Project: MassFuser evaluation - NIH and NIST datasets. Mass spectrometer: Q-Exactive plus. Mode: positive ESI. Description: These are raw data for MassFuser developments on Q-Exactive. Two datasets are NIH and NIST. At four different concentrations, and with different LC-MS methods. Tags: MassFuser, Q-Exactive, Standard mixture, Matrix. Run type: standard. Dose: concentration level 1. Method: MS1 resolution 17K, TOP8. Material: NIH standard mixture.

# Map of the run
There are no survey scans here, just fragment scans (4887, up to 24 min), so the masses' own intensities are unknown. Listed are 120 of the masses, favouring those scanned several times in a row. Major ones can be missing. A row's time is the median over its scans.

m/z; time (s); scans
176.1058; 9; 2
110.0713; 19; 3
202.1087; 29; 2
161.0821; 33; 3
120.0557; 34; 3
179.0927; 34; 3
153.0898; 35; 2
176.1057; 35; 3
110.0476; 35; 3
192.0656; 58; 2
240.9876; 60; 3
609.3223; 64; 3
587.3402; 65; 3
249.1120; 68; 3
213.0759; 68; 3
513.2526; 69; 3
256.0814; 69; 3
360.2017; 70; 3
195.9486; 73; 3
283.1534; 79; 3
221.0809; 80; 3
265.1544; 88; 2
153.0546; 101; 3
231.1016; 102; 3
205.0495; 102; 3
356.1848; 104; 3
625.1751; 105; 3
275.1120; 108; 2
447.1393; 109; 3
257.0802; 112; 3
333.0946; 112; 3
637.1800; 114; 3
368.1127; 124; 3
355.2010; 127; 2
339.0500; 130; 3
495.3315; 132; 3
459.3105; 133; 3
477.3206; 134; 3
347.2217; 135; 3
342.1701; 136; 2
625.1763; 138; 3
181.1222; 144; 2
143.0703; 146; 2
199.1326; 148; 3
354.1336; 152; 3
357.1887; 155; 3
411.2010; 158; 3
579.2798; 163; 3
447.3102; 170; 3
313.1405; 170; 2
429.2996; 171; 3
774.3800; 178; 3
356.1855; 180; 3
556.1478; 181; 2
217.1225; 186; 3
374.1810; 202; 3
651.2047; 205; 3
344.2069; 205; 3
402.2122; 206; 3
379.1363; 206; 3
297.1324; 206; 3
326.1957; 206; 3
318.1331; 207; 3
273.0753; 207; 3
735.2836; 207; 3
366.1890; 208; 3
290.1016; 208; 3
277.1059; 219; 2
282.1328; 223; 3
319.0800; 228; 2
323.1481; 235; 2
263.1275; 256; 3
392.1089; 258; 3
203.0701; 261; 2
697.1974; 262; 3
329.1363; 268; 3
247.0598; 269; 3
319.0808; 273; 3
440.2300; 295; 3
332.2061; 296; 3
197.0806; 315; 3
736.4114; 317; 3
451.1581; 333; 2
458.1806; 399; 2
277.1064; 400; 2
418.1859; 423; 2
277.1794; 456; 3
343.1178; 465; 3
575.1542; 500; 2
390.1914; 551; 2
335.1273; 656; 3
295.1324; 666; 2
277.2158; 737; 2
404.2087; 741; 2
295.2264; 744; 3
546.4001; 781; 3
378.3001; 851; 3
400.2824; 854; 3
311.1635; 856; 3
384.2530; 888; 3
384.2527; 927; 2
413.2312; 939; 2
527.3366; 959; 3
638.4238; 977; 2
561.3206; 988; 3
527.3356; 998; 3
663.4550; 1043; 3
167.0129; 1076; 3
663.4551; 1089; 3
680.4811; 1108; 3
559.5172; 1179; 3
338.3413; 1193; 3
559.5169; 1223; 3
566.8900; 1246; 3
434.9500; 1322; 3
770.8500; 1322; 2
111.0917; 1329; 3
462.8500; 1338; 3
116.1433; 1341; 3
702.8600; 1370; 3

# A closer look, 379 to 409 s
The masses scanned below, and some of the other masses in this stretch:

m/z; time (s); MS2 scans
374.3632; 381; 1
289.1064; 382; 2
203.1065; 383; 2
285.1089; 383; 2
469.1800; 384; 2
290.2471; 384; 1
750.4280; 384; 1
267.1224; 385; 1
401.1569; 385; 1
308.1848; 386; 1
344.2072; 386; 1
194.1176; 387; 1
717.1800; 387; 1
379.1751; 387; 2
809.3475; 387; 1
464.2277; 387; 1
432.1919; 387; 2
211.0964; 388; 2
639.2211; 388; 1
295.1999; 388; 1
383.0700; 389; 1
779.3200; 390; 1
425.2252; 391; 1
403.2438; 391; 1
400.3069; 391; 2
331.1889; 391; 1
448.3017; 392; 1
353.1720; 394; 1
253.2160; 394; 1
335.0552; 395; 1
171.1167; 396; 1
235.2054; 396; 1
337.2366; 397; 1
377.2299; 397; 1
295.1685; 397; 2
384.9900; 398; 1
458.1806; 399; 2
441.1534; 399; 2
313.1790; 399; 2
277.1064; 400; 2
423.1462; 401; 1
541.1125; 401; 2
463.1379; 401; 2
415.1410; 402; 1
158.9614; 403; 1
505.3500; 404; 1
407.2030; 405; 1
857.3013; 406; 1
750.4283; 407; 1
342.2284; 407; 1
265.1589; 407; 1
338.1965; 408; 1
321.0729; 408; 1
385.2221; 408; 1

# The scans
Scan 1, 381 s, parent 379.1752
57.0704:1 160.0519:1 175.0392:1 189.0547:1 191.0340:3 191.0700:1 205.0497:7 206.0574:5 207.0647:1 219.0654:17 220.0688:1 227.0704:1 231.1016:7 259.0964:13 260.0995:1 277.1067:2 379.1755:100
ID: Neutral formula C20H26O7 ([M+H]+); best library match [2,3-dihydroxy-1-(7-methoxy-2-oxochromen-6-yl)-3-methylbutyl] 3-methylbutanoate [IIN-based: Match], SMILES COc1cc2oc(=O)ccc2cc1C(OC(=O)CC(C)C)C(O)C(C)(C)O. Class: Coumarins and derivatives.
Fragment ions:
- 57.0704 = C4H9+ from *CC(C)C
- 175.0392 = C10H7O3+ from *c1cc2ccc(=O)oc2cc1OC
- 189.0547 = C11H9O3+
- 191.0340 = C10H7O4+
- 191.0700 = C11H11O3+
- 205.0497 = C11H9O4+
- 206.0574 = C11H10O4+•
- 207.0647 = C11H11O4+
- 219.0654 = C12H11O4+
- 231.1016 = C14H15O3+
- 259.0964 = C15H15O4+
- 277.1067 = C15H17O5+ from *C(c1cc2ccc(=O)oc2cc1OC)C(O)C(C)(C)O
- 379.1755 = precursor

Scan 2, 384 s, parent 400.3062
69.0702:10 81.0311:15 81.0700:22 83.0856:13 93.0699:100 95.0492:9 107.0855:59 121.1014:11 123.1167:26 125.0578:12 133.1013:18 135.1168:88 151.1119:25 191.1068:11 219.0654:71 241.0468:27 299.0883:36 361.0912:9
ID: C22H42NO5+; most likely C22H38O5 as [M+NH4]+. No structure assigned. Confidence 0.96. Likely class: Prenol lipids.
Fragment ions:
- 69.0702 = C5H9+
- 81.0700 = C6H9+
- 83.0856 = C6H11+
- 93.0699 = C7H9+
- 95.0492 = C6H7O+
- 107.0855 = C8H11+
- 121.1014 = C9H13+
- 123.1167 = C9H15+
- 133.1013 = C10H13+
- 135.1168 = C10H15+
- 151.1119 = C10H15O+
- 191.1068 = C12H15O2+

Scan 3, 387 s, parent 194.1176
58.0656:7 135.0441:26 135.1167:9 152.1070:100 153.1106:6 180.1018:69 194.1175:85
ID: Best ion formula, uncertain: C11H16NO2+. Confidence 0.74.
Fragment ions:
- 58.0656 = C3H8N+
- 135.0441 = C8H7O2+ (loss of C3H9N)
- 135.1167 = C10H15+ (loss of CHNO2)
- 152.1070 = C9H14NO+ (loss of C2H2O)
- 180.1018 = C10H14NO2+ (loss of CH2)
- 194.1175 = precursor

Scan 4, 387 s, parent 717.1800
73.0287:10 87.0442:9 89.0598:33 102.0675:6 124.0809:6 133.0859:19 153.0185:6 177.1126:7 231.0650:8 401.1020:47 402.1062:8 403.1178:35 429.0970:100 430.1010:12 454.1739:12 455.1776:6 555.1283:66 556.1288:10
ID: C37H33O15+; most likely C37H32O15 as [M+H]+. No structure assigned. Confidence 0.92. Likely class: Flavonoids.
Fragment ions:
- 73.0287 = C3H5O2+
- 87.0442 = C4H7O2+
- 89.0598 = C4H9O2+
- 133.0859 = C6H13O3+
- 153.0185 = C7H5O4+
- 177.1126 = C8H17O4+
- 231.0650 = C13H11O4+
- 401.1020 = C24H17O6+
- 403.1178 = C24H19O6+
- 429.0970 = C25H17O7+
- 555.1283 = C31H23O10+

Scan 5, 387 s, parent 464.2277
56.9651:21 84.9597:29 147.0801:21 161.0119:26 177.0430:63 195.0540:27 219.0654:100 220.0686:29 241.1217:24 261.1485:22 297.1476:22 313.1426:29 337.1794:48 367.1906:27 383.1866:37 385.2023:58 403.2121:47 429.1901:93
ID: Composition C24H34NO8+; not identified further. Confidence 0.91.
Fragment ions:
- 147.0801 = C10H11O+
- 177.0430 = C9H7NO3+•
- 219.0654 = C12H11O4+
- 241.1217 = C16H17O2+
- 261.1485 = C16H21O3+
- 297.1476 = C19H21O3+
- 313.1426 = C19H21O4+
- 337.1794 = C22H25O3+
- 367.1906 = C23H27O4+
- 383.1866 = C23H27O5+
- 385.2023 = C23H29O5+ (loss of CH5NO3)
- 403.2121 = C23H31O6+ (loss of CH3NO2)
- 429.1901 = C24H29O7+ (loss of H2O + NH3)

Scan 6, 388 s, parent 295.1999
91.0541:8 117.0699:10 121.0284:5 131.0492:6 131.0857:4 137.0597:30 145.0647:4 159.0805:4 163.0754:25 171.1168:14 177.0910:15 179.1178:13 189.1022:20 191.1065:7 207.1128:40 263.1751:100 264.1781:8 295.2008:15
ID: Formula candidates: C16H27N2O3+, score 0.75. The first would be C16H26N2O3 as [M+H]+. If C16H27N2O3+: assigned product ions: 263.1751 C15H23N2O2+, 207.1128 C11H15N2O2+, 191.1065 C12H15O2+, 179.1178 C10H15N2O+, 177.0910 C11H13O2+, 171.1168 C13H15+, 163.0754 C10H11O2+, 159.0805 C11H11O+, 145.0647 C10H9O+, 137.0597 C8H9O2+, 131.0857 C10H11+, 131.0492 C9H7O+, 121.0284 C7H5O2+, 117.0699 C9H9+, 91.0541 C7H7+. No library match.

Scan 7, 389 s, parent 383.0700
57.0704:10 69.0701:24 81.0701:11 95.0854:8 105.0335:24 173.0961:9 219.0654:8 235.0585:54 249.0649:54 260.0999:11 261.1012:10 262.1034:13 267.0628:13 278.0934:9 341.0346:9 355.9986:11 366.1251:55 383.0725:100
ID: Small ions: 95.0854 C7H11+, 81.0701 C6H9+, 69.0701 C5H9+, 57.0704 C4H9+. No formula scored well. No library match.

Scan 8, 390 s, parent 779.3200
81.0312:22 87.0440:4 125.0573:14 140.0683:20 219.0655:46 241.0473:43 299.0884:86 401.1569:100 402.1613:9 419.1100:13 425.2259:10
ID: Composition C40H52NaO14+; not identified further. Confidence 0.99. Likely class: Coumarins and derivatives.
Fragment ions:
- 81.0312 = C3H6NaO+
- 87.0440 = C4H7O2+
- 125.0573 = C5H10NaO2+
- 219.0655 = C12H11O4+
- 241.0473 = C12H10NaO4+
- 299.0884 = C15H16NaO5+
- 401.1569 = C20H26NaO7+
- 419.1100 = C22H20NaO7+

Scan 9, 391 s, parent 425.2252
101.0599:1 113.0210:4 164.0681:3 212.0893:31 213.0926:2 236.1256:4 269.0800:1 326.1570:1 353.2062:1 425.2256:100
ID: Best ion formula, uncertain: C19H34N2NaO7+. Confidence 0.51.
Fragment ions:
- 101.0599 = C5H9O2+
- 113.0210 = C3H6NaO3+
- 164.0681 = C7H11NNaO2+
- 212.0893 = C8H15NNaO4+
- 236.1256 = C11H19NNaO3+
- 326.1570 = C14H25NNaO6+ (loss of C5H9NO)
- 425.2256 = precursor

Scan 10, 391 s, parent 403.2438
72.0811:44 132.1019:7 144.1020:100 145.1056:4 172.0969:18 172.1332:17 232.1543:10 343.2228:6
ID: Best ion formula, uncertain: C19H35N2O7+. Confidence 0.60.
Fragment ions:
- 72.0811 = C4H10N+
- 132.1019 = C6H14NO2+
- 144.1020 = C7H14NO2+
- 172.0969 = C8H14NO3+
- 172.1332 = C9H18NO2+
- 232.1543 = C11H22NO4+
- 343.2228 = C17H31N2O5+ (loss of C2H4O2)

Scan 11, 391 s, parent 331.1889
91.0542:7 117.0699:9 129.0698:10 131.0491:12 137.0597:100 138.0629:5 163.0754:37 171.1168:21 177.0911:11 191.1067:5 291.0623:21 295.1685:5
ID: Tentative: 1-(4-hydroxy-3-methoxyphenyl)-7-phenylheptane-3,5-diol (C20H26O4, [M+H]+), COc1cc(CCC(O)CC(O)CCc2ccccc2)ccc1O, or a close isomer.
Fragment ions:
- 91.0542 = C7H7+
- 117.0699 = C9H9+
- 129.0698 = C10H9+
- 131.0491 = C9H7O+
- 137.0597 = C8H9O2+
- 163.0754 = C10H11O2+
- 171.1168 = C13H15+
- 177.0911 = C11H13O2+
- 191.1067 = C12H15O2+
- 295.1685 = C20H23O2+ (loss of 2 H2O)

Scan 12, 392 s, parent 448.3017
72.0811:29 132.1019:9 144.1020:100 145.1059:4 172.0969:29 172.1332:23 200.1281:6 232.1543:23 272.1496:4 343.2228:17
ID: Small ions: 144.1020 C7H14NO2+, 72.0811 C4H10N+. Formula candidates: C21H42N3O7+, score 0.11. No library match.

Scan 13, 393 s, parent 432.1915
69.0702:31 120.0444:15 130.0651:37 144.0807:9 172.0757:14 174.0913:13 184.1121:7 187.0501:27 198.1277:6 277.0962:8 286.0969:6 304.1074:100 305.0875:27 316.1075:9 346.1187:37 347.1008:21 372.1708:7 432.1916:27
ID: Tentatively Asterrelenin, C=CC(C)(C)C12CC3(O)C(=O)Nc4ccccc4C(=O)N3C1N(C(C)=O)c1ccccc12 (C25H25N3O4, [M+H]+). Confidence 0.63. Likely class: Indoles and derivatives.
Fragment ions:
- 69.0702 = C5H9+
- 120.0444 = C7H6NO+
- 130.0651 = C9H8N+
- 144.0807 = C10H10N+
- 172.0757 = C11H10NO+
- 174.0913 = C11H12NO+
- 184.1121 = C13H14N+
- 187.0501 = C10H7N2O2+
- 198.1277 = C14H16N+
- 277.0962 = C17H13N2O2+
- 286.0969 = C18H12N3O+
- 304.1074 = C18H14N3O2+
- 316.1075 = C19H14N3O2+
- 346.1187 = C20H16N3O3+ (loss of C5H10O)
- 347.1008 = C20H15N2O4+ (loss of C5H11N)
- 372.1708 = C23H22N3O2+ (loss of C2H4O2)
- 432.1916 = precursor
Ranked candidates for C25H25N3O4 [M+H]+:
- Asterrelenin, C=CC(C)(C)C12CC3(O)C(=O)Nc4ccccc4C(=O)N3C1N(C(C)=O)c1ccccc12 (0.63)
- LL-S490beta, C=CC(C)(C)C12CC3C(=O)Nc4ccccc4C(=O)N3C1N(OC(C)=O)c1ccccc12 (0.03)
- something else (0.34)

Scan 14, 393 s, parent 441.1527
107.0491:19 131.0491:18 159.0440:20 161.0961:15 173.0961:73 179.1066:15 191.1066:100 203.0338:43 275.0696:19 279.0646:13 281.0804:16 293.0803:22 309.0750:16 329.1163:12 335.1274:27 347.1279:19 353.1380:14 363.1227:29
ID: Probably not a sample metabolite as such: calcium adduct ion, CaC16H30N2O8Na+. Confidence 0.59.

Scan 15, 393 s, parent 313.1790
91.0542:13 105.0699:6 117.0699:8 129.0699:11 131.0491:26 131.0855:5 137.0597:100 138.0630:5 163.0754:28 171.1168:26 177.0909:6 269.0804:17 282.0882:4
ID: Tentatively 1-(4-hydroxy-3-methoxyphenyl)-7-phenylheptane-3,5-diol, COc1cc(CCC(O)CC(O)CCc2ccccc2)ccc1O (C20H26O4, [M+H-H2O]+). Confidence 0.68.
Fragment ions:
- 91.0542 = C7H7+
- 105.0699 = C8H9+
- 117.0699 = C9H9+
- 129.0699 = C10H9+
- 131.0491 = C9H7O+
- 131.0855 = C10H11+
- 137.0597 = C8H9O2+
- 163.0754 = C10H11O2+
- 171.1168 = C13H15+
- 177.0909 = C11H13O2+
Ranked candidates:
- 1-(4-hydroxy-3-methoxyphenyl)-7-phenylheptane-3,5-diol, COc1cc(CCC(O)CC(O)CCc2ccccc2)ccc1O as [M+H-H2O]+ (0.68)
- Yakuchinone-A, COc1cc(CCC(=O)CCCCc2ccccc2)ccc1O as [M+H]+ (0.10)
- 7-(4-hydroxy-3-methoxyphenyl)-1-phenylheptan-3-one, COc1cc(CCCCC(=O)CCc2ccccc2)ccc1O as [M+H]+ (0.04)
- something else (0.18)

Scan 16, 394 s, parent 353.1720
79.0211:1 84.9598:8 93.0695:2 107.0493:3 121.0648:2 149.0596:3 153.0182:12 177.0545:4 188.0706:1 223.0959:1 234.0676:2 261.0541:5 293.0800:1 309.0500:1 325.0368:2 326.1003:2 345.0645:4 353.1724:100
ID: Comes out with scan 11, and the two masses fit one molecule, C20H26O4, as [M+H]+ there and [M+Na]+ here. So this ion is probably C20H26NaO4+.

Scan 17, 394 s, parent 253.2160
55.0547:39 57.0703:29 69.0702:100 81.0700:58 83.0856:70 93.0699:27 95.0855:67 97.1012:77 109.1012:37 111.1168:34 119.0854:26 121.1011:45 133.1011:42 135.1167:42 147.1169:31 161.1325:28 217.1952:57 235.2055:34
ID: Composition C16H29O2+; not identified further. Confidence 1.00.
Fragment ions:
- 55.0547 = C4H7+
- 57.0703 = C4H9+
- 69.0702 = C5H9+
- 81.0700 = C6H9+
- 83.0856 = C6H11+
- 93.0699 = C7H9+
- 95.0855 = C7H11+
- 97.1012 = C7H13+
- 109.1012 = C8H13+
- 111.1168 = C8H15+
- 119.0854 = C9H11+
- 121.1011 = C9H13+
- 133.1011 = C10H13+
- 135.1167 = C10H15+
- 217.1952 = C16H25+ (loss of 2 H2O)
- 235.2055 = C16H27O+ (loss of H2O)

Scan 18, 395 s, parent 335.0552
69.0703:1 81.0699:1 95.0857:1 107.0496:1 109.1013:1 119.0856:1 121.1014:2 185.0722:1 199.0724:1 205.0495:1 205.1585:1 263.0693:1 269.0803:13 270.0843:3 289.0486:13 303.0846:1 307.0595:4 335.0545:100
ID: Losses from the precursor: CO to 307.0595, CH2O2 to 289.0486. Small ions: 121.1014 C9H13+, 119.0856 C9H11+, 109.1013 C8H13+, 107.0496 C7H7O+, 95.0857 C7H11+, 81.0699 C6H9+, 69.0703 C5H9+. No formula scored well. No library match.

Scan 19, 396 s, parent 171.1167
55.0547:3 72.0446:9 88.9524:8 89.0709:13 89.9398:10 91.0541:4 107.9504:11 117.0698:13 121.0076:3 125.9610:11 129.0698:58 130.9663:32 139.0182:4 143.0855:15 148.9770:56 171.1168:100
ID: Best ion formula, uncertain: C13H15+. The call may need more than this one scan.

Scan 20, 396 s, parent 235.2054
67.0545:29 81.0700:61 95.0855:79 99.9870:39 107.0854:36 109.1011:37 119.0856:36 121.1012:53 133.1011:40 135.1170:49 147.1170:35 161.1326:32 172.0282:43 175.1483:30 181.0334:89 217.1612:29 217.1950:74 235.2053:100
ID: Composition C16H27O+; not identified further. Confidence 0.99.
Fragment ions:
- 67.0545 = C5H7+
- 81.0700 = C6H9+
- 95.0855 = C7H11+
- 107.0854 = C8H11+
- 109.1011 = C8H13+
- 119.0856 = C9H11+
- 121.1012 = C9H13+
- 133.1011 = C10H13+
- 135.1170 = C10H15+
- 147.1170 = C11H15+ (loss of C5H12O)
- 161.1326 = C12H17+ (loss of C4H10O)
- 175.1483 = C13H19+ (loss of C3H8O)
- 217.1950 = C16H25+ (loss of H2O)
- 235.2053 = precursor

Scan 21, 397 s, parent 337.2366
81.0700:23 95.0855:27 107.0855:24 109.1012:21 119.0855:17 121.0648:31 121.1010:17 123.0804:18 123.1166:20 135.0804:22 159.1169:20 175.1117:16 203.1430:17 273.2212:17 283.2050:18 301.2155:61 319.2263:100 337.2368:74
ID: Composition C20H33O4+; not identified further. Confidence 1.00.
Fragment ions:
- 81.0700 = C6H9+
- 95.0855 = C7H11+
- 107.0855 = C8H11+
- 109.1012 = C8H13+
- 119.0855 = C9H11+
- 121.0648 = C8H9O+
- 121.1010 = C9H13+
- 123.0804 = C8H11O+
- 123.1166 = C9H15+
- 135.0804 = C9H11O+
- 159.1169 = C12H15+
- 175.1117 = C12H15O+
- 203.1430 = C14H19O+
- 273.2212 = C19H29O+ (loss of CH2O2 + H2O)
- 283.2050 = C20H27O+ (loss of 3 H2O)
- 301.2155 = C20H29O2+ (loss of 2 H2O)
- 319.2263 = C20H31O3+ (loss of H2O)
- 337.2368 = precursor

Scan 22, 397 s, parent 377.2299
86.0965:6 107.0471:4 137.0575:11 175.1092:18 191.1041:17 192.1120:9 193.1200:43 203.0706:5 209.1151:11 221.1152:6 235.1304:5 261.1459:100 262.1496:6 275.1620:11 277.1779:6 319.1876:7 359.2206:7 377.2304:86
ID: C20H34NaO5+; most likely C20H34O5 as [M+Na]+. No structure assigned. Confidence 0.90.
Fragment ions:
- 107.0471 = C5H8NaO+
- 137.0575 = C6H10NaO2+
- 175.1092 = C10H16NaO+
- 191.1041 = C10H16NaO2+
- 193.1200 = C10H18NaO2+
- 209.1151 = C10H18NaO3+
- 221.1152 = C11H18NaO3+
- 235.1304 = C12H20NaO3+
- 261.1459 = C14H22NaO3+
- 275.1620 = C15H24NaO3+
- 277.1779 = C15H26NaO3+
- 319.1876 = C17H28NaO4+ (loss of C3H6O)
- 359.2206 = C20H32NaO4+ (loss of H2O)
- 377.2304 = precursor

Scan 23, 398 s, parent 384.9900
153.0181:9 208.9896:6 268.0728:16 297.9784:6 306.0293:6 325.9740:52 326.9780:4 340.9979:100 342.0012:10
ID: C16H11Cl2O7+; most likely C16H10Cl2O7 as [M+H]+. No structure assigned. Confidence 0.93.
Fragment ions:
- 153.0181 = C7H5O4+
- 325.9740 = C14H8Cl2O5+•
- 340.9979 = C15H11Cl2O5+ (loss of CO2)
Ranked candidates for C16H10Cl2O7 [M+H]+:
- Erdin, COC1=CC(=O)C=C(C(=O)O)C12Oc1c(Cl)c(C)c(Cl)c(O)c1C2=O (0.11)
- COC(=O)C1=CC(=O)C=C(OC)C12Oc1c(Cl)cc(Cl)c(O)c1C2=O (in silico) (0.03)
- something else (0.86)

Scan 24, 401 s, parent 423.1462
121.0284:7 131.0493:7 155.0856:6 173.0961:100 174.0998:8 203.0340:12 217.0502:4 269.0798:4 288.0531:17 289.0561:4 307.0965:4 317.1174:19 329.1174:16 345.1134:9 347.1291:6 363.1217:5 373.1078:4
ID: Composition C24H23O7+; not identified further. Confidence 0.97.
Fragment ions:
- 121.0284 = C7H5O2+
- 131.0493 = C9H7O+
- 155.0856 = C12H11+
- 173.0961 = C12H13O+
- 203.0340 = C11H7O4+
- 217.0502 = C12H9O4+
- 269.0798 = C16H13O4+
- 307.0965 = C19H15O4+
- 317.1174 = C21H17O3+
- 329.1174 = C22H17O3+ (loss of C2H6O4)
- 345.1134 = C22H17O4+ (loss of C2H6O3)
- 347.1291 = C22H19O4+ (loss of C2H4O3)
- 363.1217 = C22H19O5+ (loss of C2H4O2)
- 373.1078 = C23H17O5+

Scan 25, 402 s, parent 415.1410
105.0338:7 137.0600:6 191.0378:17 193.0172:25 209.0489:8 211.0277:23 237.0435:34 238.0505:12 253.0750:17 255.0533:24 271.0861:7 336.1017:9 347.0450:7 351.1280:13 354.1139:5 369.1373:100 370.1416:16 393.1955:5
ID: Losses from the precursor: CH2O2 to 369.1373. Formula candidates: C19H27O8S+, score 0.41. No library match.

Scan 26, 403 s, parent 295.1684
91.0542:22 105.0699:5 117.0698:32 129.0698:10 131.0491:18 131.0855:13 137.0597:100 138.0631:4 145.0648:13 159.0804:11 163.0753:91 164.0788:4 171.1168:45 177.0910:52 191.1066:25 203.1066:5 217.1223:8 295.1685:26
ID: Appears at about the same time as scan 15, and together they fit one molecule, C20H26O4, as [M+H-H2O]+ there and [M+H-2H2O]+ here. The ion is then C20H23O2+.
Fragment ions:
- 91.0542 = C7H7+
- 105.0699 = C8H9+
- 117.0698 = C9H9+
- 129.0698 = C10H9+
- 131.0491 = C9H7O+
- 131.0855 = C10H11+
- 137.0597 = C8H9O2+
- 145.0648 = C10H9O+
- 159.0804 = C11H11O+
- 163.0753 = C10H11O2+
- 171.1168 = C13H15+
- 177.0910 = C11H13O2+
- 191.1066 = C12H15O2+
- 203.1066 = C13H15O2+ (loss of C7H8)
- 217.1223 = C14H17O2+ (loss of C6H6)
- 295.1685 = precursor
Ranked candidates:
- COc1cc(CCC(O)CC=CCc2ccccc2)ccc1O as [M+H-H2O]+ (in silico) (0.13)
- 1-(4-hydroxy-3-methoxyphenyl)-7-phenylheptane-3,5-diol, COc1cc(CCC(O)CC(O)CCc2ccccc2)ccc1O as [M+H-2H2O]+ (0.06)
- something else (0.81)

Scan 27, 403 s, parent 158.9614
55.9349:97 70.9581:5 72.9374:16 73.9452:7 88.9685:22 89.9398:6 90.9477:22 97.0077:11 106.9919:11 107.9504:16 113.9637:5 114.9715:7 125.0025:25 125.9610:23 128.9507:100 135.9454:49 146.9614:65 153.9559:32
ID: Reads as salt cluster ion. Confidence 0.80.

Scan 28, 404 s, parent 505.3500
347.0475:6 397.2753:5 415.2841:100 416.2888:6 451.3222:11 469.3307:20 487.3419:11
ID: Best ion formula, uncertain: C30H49O6+. Confidence 0.59.
Fragment ions:
- 415.2841 = C26H39O4+ (loss of C4H10O2)
- 451.3222 = C30H43O3+ (loss of 3 H2O)
- 469.3307 = C30H45O4+ (loss of 2 H2O)
- 487.3419 = C30H47O5+ (loss of H2O)

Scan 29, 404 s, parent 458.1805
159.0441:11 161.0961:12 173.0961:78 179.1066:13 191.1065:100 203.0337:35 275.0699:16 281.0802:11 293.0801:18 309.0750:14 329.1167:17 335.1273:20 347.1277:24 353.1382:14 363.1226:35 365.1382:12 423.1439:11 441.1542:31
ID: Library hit: Butyrolactone III; C24H24O8; [M+NH4]+; COC(=O)C1(Cc2ccc(O)c(CC3OC3(C)C)c2)OC(=O)C(O)=C1c1ccc(O)cc1. Belongs to Fatty Acyls.
Fragment ions:
- 159.0441 = C10H7O2+
- 161.0961 = C11H13O+
- 173.0961 = C12H13O+
- 179.1066 = C11H15O2+ from *c1ccc(O)c(CC2OC2(C)C)c1
- 191.1065 = C12H15O2+ from *Cc1ccc(O)c(CC2OC2(C)C)c1
- 203.0337 = C11H7O4+
- 281.0802 = C17H13O4+
- 293.0801 = C18H13O4+
- 309.0750 = C18H13O5+
- 329.1167 = C22H17O3+
- 335.1273 = C21H19O4+
- 347.1277 = C22H19O4+
- 353.1382 = C21H21O5+
- 363.1226 = C22H19O5+
- 365.1382 = C22H21O5+ (loss of C2H7NO3)
- 423.1439 = C24H23O7+ (loss of H2O + NH3)
- 441.1542 = C24H25O8+ (loss of NH3)

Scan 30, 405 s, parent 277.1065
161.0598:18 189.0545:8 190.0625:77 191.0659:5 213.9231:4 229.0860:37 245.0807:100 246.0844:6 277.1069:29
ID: C15H17O5+; most likely C15H16O5 as [M+H]+. No structure assigned. Confidence 0.97.
Fragment ions:
- 161.0598 = C10H9O2+
- 189.0545 = C11H9O3+ (loss of C4H8O2)
- 190.0625 = C11H10O3+•
- 229.0860 = C14H13O3+ (loss of CH4O2)
- 245.0807 = C14H13O4+ (loss of CH4O)
- 277.1069 = precursor
Ranked candidates for C15H16O5 [M+H]+:
- C=C(C)C(Cc1cc2ccc(=O)oc2cc1OC)OO (0.08)
- COc1cc2oc(=O)ccc2cc1C=CC(C)(C)OO (in silico) (0.07)
- something else (0.85)

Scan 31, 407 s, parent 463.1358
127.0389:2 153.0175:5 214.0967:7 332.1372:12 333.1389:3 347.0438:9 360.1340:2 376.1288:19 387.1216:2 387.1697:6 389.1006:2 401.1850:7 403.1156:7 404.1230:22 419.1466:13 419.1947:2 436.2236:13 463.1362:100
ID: C24H24NaO8+; most likely C24H24O8 as [M+Na]+. No structure assigned. Confidence 0.91.
Fragment ions:
- 127.0389 = C6H7O3+
- 153.0175 = C7H5O4+
- 214.0967 = C12H15NaO2+•
- 332.1372 = C20H21NaO3+•
- 403.1156 = C22H20NaO6+ (loss of C2H4O2)
- 404.1230 = C22H21NaO6+•
- 419.1466 = C23H24NaO6+ (loss of CO2)
- 463.1362 = precursor
Ranked candidates for C24H24O8 [M+Na]+:
- Butyrolactone III, COC(=O)C1(Cc2ccc(O)c(CC3OC3(C)C)c2)OC(=O)C(O)=C1c1ccc(O)cc1 (0.07)
- Butyrolactone V, COC(=O)C1(Cc2ccc3c(c2)CC(O)C(C)(C)O3)OC(=O)C(O)=C1c1ccc(O)cc1 (0.06)
- COC(=O)C1(Cc2ccc3c(c2)OC(C(C)(C)O)C3)OC(=O)C(O)=C1c1ccc(O)cc1 (0.04)
- something else (0.83)

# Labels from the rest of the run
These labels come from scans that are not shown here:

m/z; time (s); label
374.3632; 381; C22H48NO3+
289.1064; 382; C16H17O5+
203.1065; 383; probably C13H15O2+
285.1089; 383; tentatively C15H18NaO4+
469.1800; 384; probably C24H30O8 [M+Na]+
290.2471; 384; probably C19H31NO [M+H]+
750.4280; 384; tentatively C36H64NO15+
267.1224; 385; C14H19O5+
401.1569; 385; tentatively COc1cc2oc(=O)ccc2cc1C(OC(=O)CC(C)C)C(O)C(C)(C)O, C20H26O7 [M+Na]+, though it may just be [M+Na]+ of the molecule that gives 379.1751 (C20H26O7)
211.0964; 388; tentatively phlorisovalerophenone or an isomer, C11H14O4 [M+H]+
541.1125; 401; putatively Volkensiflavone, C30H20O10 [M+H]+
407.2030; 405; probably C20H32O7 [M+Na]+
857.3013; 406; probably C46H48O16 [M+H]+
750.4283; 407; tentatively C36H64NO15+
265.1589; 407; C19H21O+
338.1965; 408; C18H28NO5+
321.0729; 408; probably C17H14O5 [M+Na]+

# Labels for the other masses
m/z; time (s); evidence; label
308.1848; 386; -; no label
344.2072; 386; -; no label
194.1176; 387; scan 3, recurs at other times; tentatively C11H16NO2+ (perhaps background, or a peak's tail)
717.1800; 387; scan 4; probably C37H32O15 [M+H]+
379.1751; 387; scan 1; putatively [2,3-dihydroxy-1-(7-methoxy-2-oxochromen-6-yl)-3-methylbutyl] 3-methylbutanoate [IIN-based: Match], C20H26O7 [M+H]+
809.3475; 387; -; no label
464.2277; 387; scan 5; C24H34NO8+
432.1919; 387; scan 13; tentatively Asterrelenin, C25H25N3O4 [M+H]+
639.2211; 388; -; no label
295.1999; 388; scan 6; no label
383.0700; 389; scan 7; no label
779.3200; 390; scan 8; C40H52NaO14+
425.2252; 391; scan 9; tentatively C19H34N2NaO7+
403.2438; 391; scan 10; tentatively C19H35N2O7+
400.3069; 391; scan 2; probably C22H38O5 [M+NH4]+
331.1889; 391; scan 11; tentatively 1-(4-hydroxy-3-methoxyphenyl)-7-phenylheptane-3,5-diol or an isomer, C20H26O4 [M+H]+
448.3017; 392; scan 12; no label
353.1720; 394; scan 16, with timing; probably [M+Na]+ of the molecule that gives 331.1889 (C20H26O4)
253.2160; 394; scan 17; C16H29O2+
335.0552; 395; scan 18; no label
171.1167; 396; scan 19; tentatively C13H15+
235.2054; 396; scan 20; C16H27O+
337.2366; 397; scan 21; C20H33O4+
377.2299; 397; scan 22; probably C20H34O5 [M+Na]+
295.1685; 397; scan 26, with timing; probably [M+H-2H2O]+ of the molecule that gives 313.1790 (C20H26O4)
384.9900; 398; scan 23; probably C16H10Cl2O7 [M+H]+
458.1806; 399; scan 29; putatively Butyrolactone III, C24H24O8 [M+NH4]+
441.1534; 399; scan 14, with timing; probably [M+H]+ of the molecule that gives 458.1806 (putatively Butyrolactone III)
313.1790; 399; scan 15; tentatively 1-(4-hydroxy-3-methoxyphenyl)-7-phenylheptane-3,5-diol, C20H26O4 [M+H-H2O]+
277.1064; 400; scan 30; probably C15H16O5 [M+H]+
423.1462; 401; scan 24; C24H23O7+
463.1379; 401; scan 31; probably C24H24O8 [M+Na]+
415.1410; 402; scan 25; no label
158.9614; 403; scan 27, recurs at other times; probably a salt cluster ion (perhaps background, or a peak's tail)
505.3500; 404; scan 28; tentatively C30H49O6+
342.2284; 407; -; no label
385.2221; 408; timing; probably [M+H]+ of the molecule that gives 407.2030 (C20H32O7)

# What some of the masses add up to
- At 391 s, 2 masses probably come from one molecule, tentatively 1-(4-hydroxy-3-methoxyphenyl)-7-phenylheptane-3,5-diol or an isomer (C20H26O4): 331.1889 [M+H]+ and 353.1720 [M+Na]+.
- At 399 s, 2 masses probably come from one molecule, putatively Butyrolactone III (C24H24O8): 458.1806 [M+NH4]+ and 441.1534 [M+H]+.
- At 399 s, 2 masses probably come from one molecule, tentatively 1-(4-hydroxy-3-methoxyphenyl)-7-phenylheptane-3,5-diol (C20H26O4): 313.1790 [M+H-H2O]+ and 295.1685 [M+H-2H2O]+.
- At 405 s, 2 masses probably come from one molecule, C20H32O7: 407.2030 [M+Na]+ and 385.2221 [M+H]+.